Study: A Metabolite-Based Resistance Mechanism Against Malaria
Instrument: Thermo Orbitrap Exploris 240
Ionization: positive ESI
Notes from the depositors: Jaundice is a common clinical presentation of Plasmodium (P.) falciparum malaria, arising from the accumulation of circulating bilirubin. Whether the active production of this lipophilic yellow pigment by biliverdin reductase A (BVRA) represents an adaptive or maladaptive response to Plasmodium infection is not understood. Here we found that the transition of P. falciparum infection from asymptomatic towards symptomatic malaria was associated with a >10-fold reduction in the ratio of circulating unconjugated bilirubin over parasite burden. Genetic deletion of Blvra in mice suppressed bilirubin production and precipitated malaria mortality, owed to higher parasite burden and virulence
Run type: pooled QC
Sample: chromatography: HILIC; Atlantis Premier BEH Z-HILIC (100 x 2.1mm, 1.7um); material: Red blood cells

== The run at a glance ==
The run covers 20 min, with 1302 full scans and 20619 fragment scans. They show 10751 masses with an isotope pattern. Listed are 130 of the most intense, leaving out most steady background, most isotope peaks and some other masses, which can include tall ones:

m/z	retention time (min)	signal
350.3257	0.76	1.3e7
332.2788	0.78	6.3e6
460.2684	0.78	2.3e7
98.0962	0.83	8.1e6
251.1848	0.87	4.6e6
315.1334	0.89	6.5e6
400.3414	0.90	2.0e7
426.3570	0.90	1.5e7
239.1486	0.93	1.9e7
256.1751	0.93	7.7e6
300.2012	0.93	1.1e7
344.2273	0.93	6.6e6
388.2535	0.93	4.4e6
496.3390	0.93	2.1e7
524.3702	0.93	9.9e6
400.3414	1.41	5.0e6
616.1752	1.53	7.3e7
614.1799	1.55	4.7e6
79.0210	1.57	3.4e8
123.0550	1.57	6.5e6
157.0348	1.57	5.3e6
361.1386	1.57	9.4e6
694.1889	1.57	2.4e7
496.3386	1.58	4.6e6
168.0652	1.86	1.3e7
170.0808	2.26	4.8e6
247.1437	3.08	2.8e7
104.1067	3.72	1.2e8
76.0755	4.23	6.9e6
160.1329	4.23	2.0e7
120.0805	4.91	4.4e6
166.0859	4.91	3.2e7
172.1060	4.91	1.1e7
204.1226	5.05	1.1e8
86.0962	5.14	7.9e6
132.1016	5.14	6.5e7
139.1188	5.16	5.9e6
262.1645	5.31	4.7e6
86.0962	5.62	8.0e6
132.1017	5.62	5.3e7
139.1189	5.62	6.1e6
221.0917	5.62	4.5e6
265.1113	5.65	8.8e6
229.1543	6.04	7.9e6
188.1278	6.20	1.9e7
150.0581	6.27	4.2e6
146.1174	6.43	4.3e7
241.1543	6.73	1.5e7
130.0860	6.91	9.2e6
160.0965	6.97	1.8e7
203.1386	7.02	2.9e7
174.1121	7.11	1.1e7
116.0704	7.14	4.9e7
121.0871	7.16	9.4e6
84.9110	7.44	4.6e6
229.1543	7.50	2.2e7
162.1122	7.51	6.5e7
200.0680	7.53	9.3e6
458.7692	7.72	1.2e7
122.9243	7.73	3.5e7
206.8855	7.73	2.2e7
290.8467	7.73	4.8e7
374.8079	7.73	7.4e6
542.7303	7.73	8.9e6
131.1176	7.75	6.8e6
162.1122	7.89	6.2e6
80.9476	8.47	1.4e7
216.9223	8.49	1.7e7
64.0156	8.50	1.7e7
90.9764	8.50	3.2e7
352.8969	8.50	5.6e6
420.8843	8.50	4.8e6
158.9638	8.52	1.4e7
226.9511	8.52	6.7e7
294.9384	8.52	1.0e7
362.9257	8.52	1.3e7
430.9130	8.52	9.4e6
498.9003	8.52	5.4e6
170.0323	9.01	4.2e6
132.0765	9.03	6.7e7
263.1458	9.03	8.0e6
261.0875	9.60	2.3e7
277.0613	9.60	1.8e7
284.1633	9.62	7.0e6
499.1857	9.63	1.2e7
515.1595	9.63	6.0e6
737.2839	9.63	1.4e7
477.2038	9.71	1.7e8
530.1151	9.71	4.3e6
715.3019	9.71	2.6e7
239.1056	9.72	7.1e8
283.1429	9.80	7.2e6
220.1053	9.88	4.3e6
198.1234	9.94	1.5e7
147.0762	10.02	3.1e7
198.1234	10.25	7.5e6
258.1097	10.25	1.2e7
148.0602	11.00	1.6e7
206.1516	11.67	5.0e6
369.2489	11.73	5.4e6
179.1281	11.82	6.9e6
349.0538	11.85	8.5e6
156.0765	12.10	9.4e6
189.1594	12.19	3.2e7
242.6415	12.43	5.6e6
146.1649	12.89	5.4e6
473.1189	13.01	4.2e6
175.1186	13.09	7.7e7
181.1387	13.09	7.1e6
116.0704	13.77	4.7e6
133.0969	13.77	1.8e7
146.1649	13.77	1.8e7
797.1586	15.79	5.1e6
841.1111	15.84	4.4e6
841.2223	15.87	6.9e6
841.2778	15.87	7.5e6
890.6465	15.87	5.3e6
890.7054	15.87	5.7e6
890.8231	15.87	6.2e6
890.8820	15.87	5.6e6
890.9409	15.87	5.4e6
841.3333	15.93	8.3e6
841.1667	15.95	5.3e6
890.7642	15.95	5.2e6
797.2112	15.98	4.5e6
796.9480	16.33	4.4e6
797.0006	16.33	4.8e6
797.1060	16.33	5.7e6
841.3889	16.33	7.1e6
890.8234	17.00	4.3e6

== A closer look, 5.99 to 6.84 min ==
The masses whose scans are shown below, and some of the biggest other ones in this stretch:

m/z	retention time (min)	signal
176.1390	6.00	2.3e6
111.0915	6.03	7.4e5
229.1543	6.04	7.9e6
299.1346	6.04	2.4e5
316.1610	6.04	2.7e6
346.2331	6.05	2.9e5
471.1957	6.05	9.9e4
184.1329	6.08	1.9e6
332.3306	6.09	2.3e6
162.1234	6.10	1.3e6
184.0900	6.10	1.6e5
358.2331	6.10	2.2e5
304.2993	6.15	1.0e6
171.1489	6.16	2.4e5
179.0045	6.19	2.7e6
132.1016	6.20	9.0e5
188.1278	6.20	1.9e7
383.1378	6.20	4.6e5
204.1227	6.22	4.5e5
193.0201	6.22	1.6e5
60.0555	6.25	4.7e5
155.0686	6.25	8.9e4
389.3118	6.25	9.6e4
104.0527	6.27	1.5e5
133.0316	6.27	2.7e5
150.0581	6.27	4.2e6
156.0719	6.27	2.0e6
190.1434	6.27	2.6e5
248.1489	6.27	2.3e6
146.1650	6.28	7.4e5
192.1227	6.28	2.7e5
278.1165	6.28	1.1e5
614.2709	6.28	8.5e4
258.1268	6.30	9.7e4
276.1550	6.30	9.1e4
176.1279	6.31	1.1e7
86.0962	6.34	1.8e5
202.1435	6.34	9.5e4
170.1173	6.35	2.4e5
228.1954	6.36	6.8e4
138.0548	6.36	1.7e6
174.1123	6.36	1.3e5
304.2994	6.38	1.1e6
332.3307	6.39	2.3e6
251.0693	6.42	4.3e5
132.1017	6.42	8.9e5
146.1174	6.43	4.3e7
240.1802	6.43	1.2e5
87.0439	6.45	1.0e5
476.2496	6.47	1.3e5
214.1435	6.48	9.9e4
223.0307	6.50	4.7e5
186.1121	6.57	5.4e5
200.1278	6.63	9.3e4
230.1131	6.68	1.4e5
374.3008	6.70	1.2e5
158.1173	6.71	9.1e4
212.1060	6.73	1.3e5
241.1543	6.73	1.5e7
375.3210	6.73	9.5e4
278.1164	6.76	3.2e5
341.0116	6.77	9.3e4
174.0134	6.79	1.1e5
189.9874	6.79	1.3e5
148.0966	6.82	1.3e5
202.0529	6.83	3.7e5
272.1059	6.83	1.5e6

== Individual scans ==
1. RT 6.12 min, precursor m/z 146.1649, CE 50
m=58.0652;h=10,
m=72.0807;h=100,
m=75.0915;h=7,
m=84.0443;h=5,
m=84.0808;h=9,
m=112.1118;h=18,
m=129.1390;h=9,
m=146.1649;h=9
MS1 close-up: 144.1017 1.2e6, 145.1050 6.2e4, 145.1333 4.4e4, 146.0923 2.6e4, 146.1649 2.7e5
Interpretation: C7H19N3, seen as [M+H]+. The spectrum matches spermidine, NCCCCNCCCN (MSI level 2). A positional isomer or stereoisomer could give the same spectrum.
Annotated peaks: 58.0652 = C3H8N+ (loss of C4H12N2); 72.0807 = C4H10N+ (loss of C3H10N2); 75.0915 = C3H11N2+ (loss of C4H9N); 129.1390 = C7H17N2+ (loss of NH3); 146.1649 = precursor

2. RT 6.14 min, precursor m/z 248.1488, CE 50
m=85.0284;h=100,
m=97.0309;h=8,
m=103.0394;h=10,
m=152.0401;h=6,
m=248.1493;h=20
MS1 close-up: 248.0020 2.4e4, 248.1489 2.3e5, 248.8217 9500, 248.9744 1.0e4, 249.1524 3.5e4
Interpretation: Ion formula C11H22NO5+; adduct and structure open.
Annotated peaks: 85.0284 = C4H5O2+ (loss of C7H17NO3); 103.0394 = C4H7O3+ (loss of C7H15NO2); 248.1493 = precursor

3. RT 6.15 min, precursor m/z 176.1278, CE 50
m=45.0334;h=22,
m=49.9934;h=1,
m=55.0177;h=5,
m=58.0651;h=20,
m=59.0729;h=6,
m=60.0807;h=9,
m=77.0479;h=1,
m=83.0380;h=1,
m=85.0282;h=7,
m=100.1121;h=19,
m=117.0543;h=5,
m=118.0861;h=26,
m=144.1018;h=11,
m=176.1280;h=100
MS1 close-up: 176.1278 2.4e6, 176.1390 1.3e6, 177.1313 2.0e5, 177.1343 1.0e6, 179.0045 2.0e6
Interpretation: Ion formula C8H18NO3+; adduct and structure open.
Annotated peaks: 45.0334 = C2H5O+ (loss of C6H13NO2); 55.0177 = C3H3O+; 58.0651 = C3H8N+ (loss of C5H10O3); 60.0807 = C3H10N+ (loss of C5H8O3); 85.0282 = C4H5O2+; 100.1121 = C6H14N+ (loss of C2H4O3); 117.0543 = C5H9O3+ (loss of C3H9N); 118.0861 = C5H12NO2+ (loss of C3H6O); 144.1018 = C7H14NO2+ (loss of CH4O); 176.1280 = precursor

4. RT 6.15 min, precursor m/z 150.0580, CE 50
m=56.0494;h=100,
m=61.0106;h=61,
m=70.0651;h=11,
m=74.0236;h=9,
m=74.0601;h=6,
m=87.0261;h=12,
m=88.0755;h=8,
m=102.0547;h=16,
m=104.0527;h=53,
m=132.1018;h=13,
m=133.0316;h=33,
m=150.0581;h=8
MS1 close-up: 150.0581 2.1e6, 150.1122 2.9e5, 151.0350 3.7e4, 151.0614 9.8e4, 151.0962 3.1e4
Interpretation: C5H11NO2S, seen as [M+H]+. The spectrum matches Methionine, CSCCC(N)C(=O)O (MSI level 2). Regioisomers cannot be ruled out by MS2.
Annotated peaks: 56.0494 = C3H6N+ (loss of C2H6O2S); 61.0106 = C2H5S+ (loss of C3H7NO2); 74.0236 = C2H4NO2+ (loss of C3H8S); 74.0601 = C3H8NO+ (loss of C2H4OS); 87.0261 = C4H7S+ (loss of CH5NO2); 102.0547 = C4H8NO2+ (loss of CH4S); 104.0527 = C4H10NS+ (loss of CH2O2); 133.0316 = C5H9O2S+ (loss of NH3); 150.0581 = precursor

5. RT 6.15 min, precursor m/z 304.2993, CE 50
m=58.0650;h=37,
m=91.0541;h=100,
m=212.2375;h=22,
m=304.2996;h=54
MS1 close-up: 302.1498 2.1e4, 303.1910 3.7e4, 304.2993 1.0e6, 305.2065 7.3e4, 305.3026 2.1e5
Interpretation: Benzododecinium, CCCCCCCCCCCC[N+](C)(C)Cc1ccccc1 or a close isomer (C21H38N, [M]+).
Annotated peaks: 58.0650 = C3H8N+; 91.0541 = C7H7+; 212.2375 = C14H30N+ (loss of C7H8); 304.2996 = precursor

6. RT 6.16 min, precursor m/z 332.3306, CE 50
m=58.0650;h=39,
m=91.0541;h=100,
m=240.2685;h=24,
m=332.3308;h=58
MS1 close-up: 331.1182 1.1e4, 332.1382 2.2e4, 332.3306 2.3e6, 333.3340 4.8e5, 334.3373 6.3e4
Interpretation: Benzyl-dimethyl-tetradecylammonium, CCCCCCCCCCCCCC[N+](C)(C)Cc1ccccc1 or a close isomer (C23H42N, [M]+). Class: Benzene and substituted derivatives.
Annotated peaks: 58.0650 = C3H8N+; 91.0541 = C7H7+; 240.2685 = C16H34N+ (loss of C7H8); 332.3308 = precursor

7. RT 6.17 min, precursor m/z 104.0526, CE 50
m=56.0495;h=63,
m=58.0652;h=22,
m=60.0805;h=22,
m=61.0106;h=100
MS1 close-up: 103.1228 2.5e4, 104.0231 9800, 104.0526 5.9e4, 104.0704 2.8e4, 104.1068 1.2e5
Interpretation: Appears at about the same time as scan 4, which has this ion among its fragments, so it may be a piece broken off in the ion source. Going by this scan only: Ion formula C4H10NS+; adduct and structure open. Possibly formed in the source.
Annotated peaks: 56.0495 = C3H6N+ (loss of CH4S); 58.0652 = C3H8N+ (loss of CH2S); 60.0805 = C3H10N+ (loss of CS); 61.0106 = C2H5S+ (loss of C2H5N)

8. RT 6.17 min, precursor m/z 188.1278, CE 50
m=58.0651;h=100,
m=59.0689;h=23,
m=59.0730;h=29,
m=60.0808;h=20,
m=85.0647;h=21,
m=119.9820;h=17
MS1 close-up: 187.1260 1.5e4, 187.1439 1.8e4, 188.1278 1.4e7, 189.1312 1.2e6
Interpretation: Ion formula C9H18NO3+; adduct and structure open.
Annotated peaks: 58.0651 = C3H8N+ (loss of C6H10O3); 60.0808 = C3H10N+ (loss of C6H8O3); 85.0647 = C5H9O+ (loss of C4H9NO2)

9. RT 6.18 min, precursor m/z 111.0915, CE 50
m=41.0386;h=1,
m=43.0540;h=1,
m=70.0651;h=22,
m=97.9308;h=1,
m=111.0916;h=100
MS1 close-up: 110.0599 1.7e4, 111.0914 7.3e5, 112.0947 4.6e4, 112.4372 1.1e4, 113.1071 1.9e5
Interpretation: Ion formula C6H11N2+; adduct and structure open.
Annotated peaks: 41.0386 = C3H5+ (loss of C3H6N2); 43.0540 = C3H7+ (loss of C3H4N2); 70.0651 = C4H8N+ (loss of C2H3N); 111.0916 = precursor

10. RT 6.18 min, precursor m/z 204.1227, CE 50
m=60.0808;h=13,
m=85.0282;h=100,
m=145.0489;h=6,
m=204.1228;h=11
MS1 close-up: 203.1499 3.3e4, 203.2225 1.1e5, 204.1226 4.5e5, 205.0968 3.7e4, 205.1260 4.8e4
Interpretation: Ion formula C9H18NO4+; adduct and structure open.
Annotated peaks: 60.0808 = C3H10N+ (loss of C6H8O4); 85.0282 = C4H5O2+ (loss of C5H13NO2); 145.0489 = C6H9O4+ (loss of C3H9N); 204.1228 = precursor

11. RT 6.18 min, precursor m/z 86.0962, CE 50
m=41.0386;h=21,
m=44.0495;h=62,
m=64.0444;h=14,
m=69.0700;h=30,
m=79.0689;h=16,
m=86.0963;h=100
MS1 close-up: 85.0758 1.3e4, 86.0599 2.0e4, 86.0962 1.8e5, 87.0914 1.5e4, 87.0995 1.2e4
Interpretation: Ion formula C5H12N+; adduct and structure open. Possibly formed in the source.
Annotated peaks: 41.0386 = C3H5+ (loss of C2H7N); 44.0495 = C2H6N+ (loss of C3H6); 69.0700 = C5H9+ (loss of NH3); 86.0963 = precursor

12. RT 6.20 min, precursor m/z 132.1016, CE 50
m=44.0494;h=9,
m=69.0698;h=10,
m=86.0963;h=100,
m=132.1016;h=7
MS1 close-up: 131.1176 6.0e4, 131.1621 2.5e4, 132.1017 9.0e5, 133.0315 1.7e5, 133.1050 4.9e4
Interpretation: Ion formula C6H14NO2+; adduct and structure open.
Annotated peaks: 44.0494 = C2H6N+ (loss of C4H8O2); 69.0698 = C5H9+ (loss of CH5NO2); 86.0963 = C5H12N+ (loss of CH2O2); 132.1016 = precursor

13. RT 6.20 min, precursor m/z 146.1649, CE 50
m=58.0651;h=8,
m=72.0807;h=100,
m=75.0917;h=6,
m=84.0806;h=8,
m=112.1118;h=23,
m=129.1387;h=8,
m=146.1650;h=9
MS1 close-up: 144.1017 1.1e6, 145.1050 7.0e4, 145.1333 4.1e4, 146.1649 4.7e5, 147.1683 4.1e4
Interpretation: Putatively spermidine (C7H19N3, [M+H]+): NCCCCNCCCN.
Annotated peaks: 58.0651 = C3H8N+ (loss of C4H12N2); 72.0807 = C4H10N+ (loss of C3H10N2); 75.0917 = C3H11N2+ (loss of C4H9N); 129.1387 = C7H17N2+ (loss of NH3); 146.1650 = precursor

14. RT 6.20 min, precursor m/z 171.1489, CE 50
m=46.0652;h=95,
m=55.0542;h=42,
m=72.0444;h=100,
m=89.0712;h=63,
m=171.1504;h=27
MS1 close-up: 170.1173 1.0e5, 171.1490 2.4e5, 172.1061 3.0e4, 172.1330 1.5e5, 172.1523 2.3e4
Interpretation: C9H19N2O+; most likely C9H18N2O as [M+H]+. No structure assigned.
Annotated peaks: 46.0652 = C2H8N+ (loss of C7H11NO); 55.0542 = C4H7+ (loss of C5H12N2O); 72.0444 = C3H6NO+ (loss of C6H13N); 89.0712 = C3H9N2O+ (loss of C6H10); 171.1504 = precursor
Ranked candidates for C9H18N2O [M+H]+: 3-Cyclohexyl-1,1-dimethylurea, CN(C)C(=O)NC1CCCCC1 (31%); something else (69%)

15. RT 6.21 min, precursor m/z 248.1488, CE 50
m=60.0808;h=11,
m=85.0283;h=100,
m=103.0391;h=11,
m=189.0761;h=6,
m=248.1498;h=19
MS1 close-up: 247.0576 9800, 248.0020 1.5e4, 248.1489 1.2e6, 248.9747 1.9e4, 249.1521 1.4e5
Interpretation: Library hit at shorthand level: CAR 4:0;O | C11H21NO5 | [M+H]+.
Annotated peaks: 60.0808 = C3H10N+ (loss of C8H12O5); 85.0283 = C4H5O2+ (loss of C7H17NO3); 103.0391 = C4H7O3+ (loss of C7H15NO2); 189.0761 = C8H13O5+ (loss of C3H9N); 248.1498 = precursor

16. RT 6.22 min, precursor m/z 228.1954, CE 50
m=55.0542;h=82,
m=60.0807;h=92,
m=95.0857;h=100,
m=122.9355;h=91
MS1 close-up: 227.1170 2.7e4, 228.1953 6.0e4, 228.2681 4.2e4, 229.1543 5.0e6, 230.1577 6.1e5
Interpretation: Ion formula C13H26NO2+; adduct and structure open.
Annotated peaks: 55.0542 = C4H7+ (loss of C9H19NO2); 60.0807 = C3H10N+ (loss of C10H16O2); 95.0857 = C7H11+ (loss of C6H15NO2)

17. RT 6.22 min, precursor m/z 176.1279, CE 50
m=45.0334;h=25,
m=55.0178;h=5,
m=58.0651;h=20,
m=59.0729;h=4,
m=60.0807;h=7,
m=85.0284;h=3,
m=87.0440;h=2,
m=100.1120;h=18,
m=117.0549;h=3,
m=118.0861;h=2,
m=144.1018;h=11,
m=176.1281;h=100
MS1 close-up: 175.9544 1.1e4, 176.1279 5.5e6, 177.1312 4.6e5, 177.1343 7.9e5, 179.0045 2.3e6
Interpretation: Ion formula C8H18NO3+; adduct and structure open.
Annotated peaks: 45.0334 = C2H5O+ (loss of C6H13NO2); 55.0178 = C3H3O+; 58.0651 = C3H8N+ (loss of C5H10O3); 60.0807 = C3H10N+ (loss of C5H8O3); 85.0284 = C4H5O2+; 87.0440 = C4H7O2+ (loss of C4H11NO); 100.1120 = C6H14N+ (loss of C2H4O3); 117.0549 = C5H9O3+ (loss of C3H9N); 118.0861 = C5H12NO2+ (loss of C3H6O); 144.1018 = C7H14NO2+ (loss of CH4O); 176.1281 = precursor

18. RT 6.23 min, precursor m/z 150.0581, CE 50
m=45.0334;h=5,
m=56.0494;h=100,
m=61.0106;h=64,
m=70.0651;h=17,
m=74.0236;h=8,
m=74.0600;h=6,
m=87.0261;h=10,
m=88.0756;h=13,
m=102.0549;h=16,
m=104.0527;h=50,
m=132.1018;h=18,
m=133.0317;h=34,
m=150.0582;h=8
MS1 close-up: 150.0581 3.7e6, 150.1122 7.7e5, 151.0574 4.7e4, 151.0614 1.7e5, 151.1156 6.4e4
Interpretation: [M+H]+, C5H11NO2S, CSCCC(N)C(=O)O, Methionine [level 2] Stereochemistry is not determined.
Annotated peaks: 56.0494 = C3H6N+ (loss of C2H6O2S); 61.0106 = C2H5S+ (loss of C3H7NO2); 74.0236 = C2H4NO2+ (loss of C3H8S); 74.0600 = C3H8NO+ (loss of C2H4OS); 87.0261 = C4H7S+ (loss of CH5NO2); 102.0549 = C4H8NO2+ (loss of CH4S); 104.0527 = C4H10NS+ (loss of CH2O2); 133.0317 = C5H9O2S+ (loss of NH3); 150.0582 = precursor

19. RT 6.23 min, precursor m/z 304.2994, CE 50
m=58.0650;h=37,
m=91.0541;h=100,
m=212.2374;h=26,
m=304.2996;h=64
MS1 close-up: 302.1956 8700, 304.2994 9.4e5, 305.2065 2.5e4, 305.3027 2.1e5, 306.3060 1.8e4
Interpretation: Benzododecinium, CCCCCCCCCCCC[N+](C)(C)Cc1ccccc1 or a close isomer (C21H38N, [M]+).
Annotated peaks: 58.0650 = C3H8N+; 91.0541 = C7H7+; 212.2374 = C14H30N+ (loss of C7H8); 304.2996 = precursor

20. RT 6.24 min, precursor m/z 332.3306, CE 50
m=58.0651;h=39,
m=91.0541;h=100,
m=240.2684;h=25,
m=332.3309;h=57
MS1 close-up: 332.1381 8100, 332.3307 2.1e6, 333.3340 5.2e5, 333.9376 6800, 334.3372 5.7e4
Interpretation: Benzyl-dimethyl-tetradecylammonium, CCCCCCCCCCCCCC[N+](C)(C)Cc1ccccc1 or a close isomer (C23H42N, [M]+). Class: Benzene and substituted derivatives.
Annotated peaks: 58.0651 = C3H8N+; 91.0541 = C7H7+; 240.2684 = C16H34N+ (loss of C7H8); 332.3309 = precursor

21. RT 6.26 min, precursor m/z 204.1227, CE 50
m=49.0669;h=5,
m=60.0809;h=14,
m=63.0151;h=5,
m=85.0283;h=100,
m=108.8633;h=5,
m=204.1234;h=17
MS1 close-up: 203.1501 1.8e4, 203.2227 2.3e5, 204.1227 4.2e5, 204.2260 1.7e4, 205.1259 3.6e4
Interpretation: Ion formula C9H18NO4+; adduct and structure open.
Annotated peaks: 60.0809 = C3H10N+ (loss of C6H8O4); 85.0283 = C4H5O2+ (loss of C5H13NO2); 204.1234 = precursor

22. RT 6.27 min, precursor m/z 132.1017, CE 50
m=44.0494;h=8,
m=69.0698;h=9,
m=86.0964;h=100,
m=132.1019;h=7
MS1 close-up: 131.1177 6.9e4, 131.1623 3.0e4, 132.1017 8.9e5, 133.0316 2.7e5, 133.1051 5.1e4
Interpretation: Ion formula C6H14NO2+; adduct and structure open.
Annotated peaks: 44.0494 = C2H6N+ (loss of C4H8O2); 69.0698 = C5H9+ (loss of CH5NO2); 86.0964 = C5H12N+ (loss of CH2O2); 132.1019 = precursor

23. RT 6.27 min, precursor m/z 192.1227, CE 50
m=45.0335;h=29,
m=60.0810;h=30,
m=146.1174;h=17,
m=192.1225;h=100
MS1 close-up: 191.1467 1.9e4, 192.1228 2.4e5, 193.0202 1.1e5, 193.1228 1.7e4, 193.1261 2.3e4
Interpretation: Ion formula C8H18NO4+; adduct and structure open.
Annotated peaks: 45.0335 = C2H5O+ (loss of C6H13NO3); 60.0810 = C3H10N+ (loss of C5H8O4); 146.1174 = C7H16NO2+ (loss of CH2O2); 192.1225 = precursor

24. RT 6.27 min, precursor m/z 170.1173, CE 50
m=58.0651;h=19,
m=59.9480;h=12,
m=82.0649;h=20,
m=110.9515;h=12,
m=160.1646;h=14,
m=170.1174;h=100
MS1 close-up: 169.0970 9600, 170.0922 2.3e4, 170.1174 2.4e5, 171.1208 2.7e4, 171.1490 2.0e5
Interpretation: Ion formula C9H16NO2+; adduct and structure open.
Annotated peaks: 58.0651 = C3H8N+ (loss of C6H8O2); 82.0649 = C5H8N+ (loss of C4H8O2); 170.1174 = precursor
Ranked candidates for C9H15NO2 [M+H]+: C=CC1(O)CC(N(C)C)=CC1O (in silico) (7%); 1-ethyl-5-(2-hydroxyethyl)-2,3-dihydropyridin-4-one, CCN1C=C(CCO)C(=O)CC1 (3%); something else (90%)

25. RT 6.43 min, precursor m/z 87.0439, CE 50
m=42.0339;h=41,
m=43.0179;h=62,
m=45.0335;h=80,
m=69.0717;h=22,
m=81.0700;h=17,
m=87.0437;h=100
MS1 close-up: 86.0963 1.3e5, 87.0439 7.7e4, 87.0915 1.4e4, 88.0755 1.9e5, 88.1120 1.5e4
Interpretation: Ion formula C4H7O2+; adduct and structure open.
Annotated peaks: 43.0179 = C2H3O+ (loss of C2H4O); 45.0335 = C2H5O+ (loss of C2H2O); 87.0437 = precursor

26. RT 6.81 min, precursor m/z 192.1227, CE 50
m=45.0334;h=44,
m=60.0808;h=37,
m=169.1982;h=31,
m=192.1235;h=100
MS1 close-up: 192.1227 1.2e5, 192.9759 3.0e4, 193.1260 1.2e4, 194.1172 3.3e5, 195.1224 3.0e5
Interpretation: Ion formula C8H18NO4+; adduct and structure open.
Annotated peaks: 45.0334 = C2H5O+ (loss of C6H13NO3); 60.0808 = C3H10N+ (loss of C5H8O4); 192.1235 = precursor

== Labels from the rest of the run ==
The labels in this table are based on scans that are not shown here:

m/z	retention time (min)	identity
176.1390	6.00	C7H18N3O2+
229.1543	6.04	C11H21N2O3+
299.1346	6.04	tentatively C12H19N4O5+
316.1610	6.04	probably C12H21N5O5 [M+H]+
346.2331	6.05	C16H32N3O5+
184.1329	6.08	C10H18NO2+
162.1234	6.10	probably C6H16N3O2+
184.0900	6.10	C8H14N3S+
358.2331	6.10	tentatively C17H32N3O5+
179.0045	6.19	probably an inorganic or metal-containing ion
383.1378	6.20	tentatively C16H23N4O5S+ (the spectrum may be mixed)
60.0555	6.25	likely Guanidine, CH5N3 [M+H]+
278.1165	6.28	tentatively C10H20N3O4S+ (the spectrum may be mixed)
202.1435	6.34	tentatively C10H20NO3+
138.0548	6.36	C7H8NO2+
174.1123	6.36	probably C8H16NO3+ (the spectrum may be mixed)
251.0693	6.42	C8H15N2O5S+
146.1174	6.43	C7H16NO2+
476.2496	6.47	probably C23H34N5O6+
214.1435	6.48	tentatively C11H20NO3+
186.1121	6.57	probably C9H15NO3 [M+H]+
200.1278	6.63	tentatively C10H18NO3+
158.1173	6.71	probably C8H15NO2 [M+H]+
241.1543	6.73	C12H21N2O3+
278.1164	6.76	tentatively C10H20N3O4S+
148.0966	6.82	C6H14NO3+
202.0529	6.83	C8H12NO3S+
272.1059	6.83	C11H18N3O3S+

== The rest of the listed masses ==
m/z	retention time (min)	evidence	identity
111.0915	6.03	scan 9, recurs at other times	C6H11N2+ (perhaps background, or a peak's tail)
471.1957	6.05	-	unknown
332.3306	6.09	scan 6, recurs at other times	Benzyl-dimethyl-tetradecylammonium or an isomer, C23H42N [M]+, usually a lab contaminant (perhaps background, or a peak's tail)
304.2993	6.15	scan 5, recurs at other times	Benzododecinium or an isomer, C21H38N [M]+, usually a lab contaminant (perhaps background, or a peak's tail)
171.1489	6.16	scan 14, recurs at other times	probably C9H18N2O [M+H]+ (perhaps background, or a peak's tail)
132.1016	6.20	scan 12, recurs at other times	C6H14NO2+ (perhaps background, or a peak's tail)
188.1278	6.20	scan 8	C9H18NO3+
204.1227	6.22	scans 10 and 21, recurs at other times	C9H18NO4+ (perhaps background, or a peak's tail)
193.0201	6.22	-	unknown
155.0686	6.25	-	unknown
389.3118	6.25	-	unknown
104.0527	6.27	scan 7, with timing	C4H10NS+, probably an in-source fragment of the molecule that gives 150.0581 (putatively Methionine)
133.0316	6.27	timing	probably [M+H-NH3]+ of the molecule that gives 150.0581 (putatively Methionine)
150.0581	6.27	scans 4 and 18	putatively Methionine, C5H11NO2S [M+H]+
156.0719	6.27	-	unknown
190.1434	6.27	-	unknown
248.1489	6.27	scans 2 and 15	putatively CAR 4:0;O, C11H21NO5 [M+H]+
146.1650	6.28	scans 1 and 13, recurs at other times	putatively spermidine, C7H19N3 [M+H]+ (perhaps background, or a peak's tail)
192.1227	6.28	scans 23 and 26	C8H18NO4+
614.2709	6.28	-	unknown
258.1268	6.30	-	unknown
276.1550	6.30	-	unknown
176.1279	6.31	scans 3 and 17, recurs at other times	C8H18NO3+ (perhaps background, or a peak's tail)
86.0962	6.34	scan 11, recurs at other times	C5H12N+ (perhaps background, or a peak's tail)
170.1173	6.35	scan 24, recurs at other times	C9H16NO2+ (perhaps background, or a peak's tail)
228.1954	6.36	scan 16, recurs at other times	C13H26NO2+ (perhaps background, or a peak's tail)
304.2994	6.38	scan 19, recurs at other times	Benzododecinium or an isomer, C21H38N [M]+, usually a lab contaminant (perhaps background, or a peak's tail)
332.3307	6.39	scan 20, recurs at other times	Benzyl-dimethyl-tetradecylammonium or an isomer, C23H42N [M]+, usually a lab contaminant (perhaps background, or a peak's tail)
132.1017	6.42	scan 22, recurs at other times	C6H14NO2+ (perhaps background, or a peak's tail)
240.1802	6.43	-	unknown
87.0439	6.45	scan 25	C4H7O2+
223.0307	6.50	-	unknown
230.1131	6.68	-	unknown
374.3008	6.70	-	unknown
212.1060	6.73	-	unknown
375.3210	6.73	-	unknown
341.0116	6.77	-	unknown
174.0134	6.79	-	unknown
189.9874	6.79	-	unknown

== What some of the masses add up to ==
- At 6.27 min, 3 masses probably come from one molecule, putatively Methionine (C5H11NO2S): 150.0581 [M+H]+, 133.0316 [M+H-NH3]+ and 104.0527 fragment.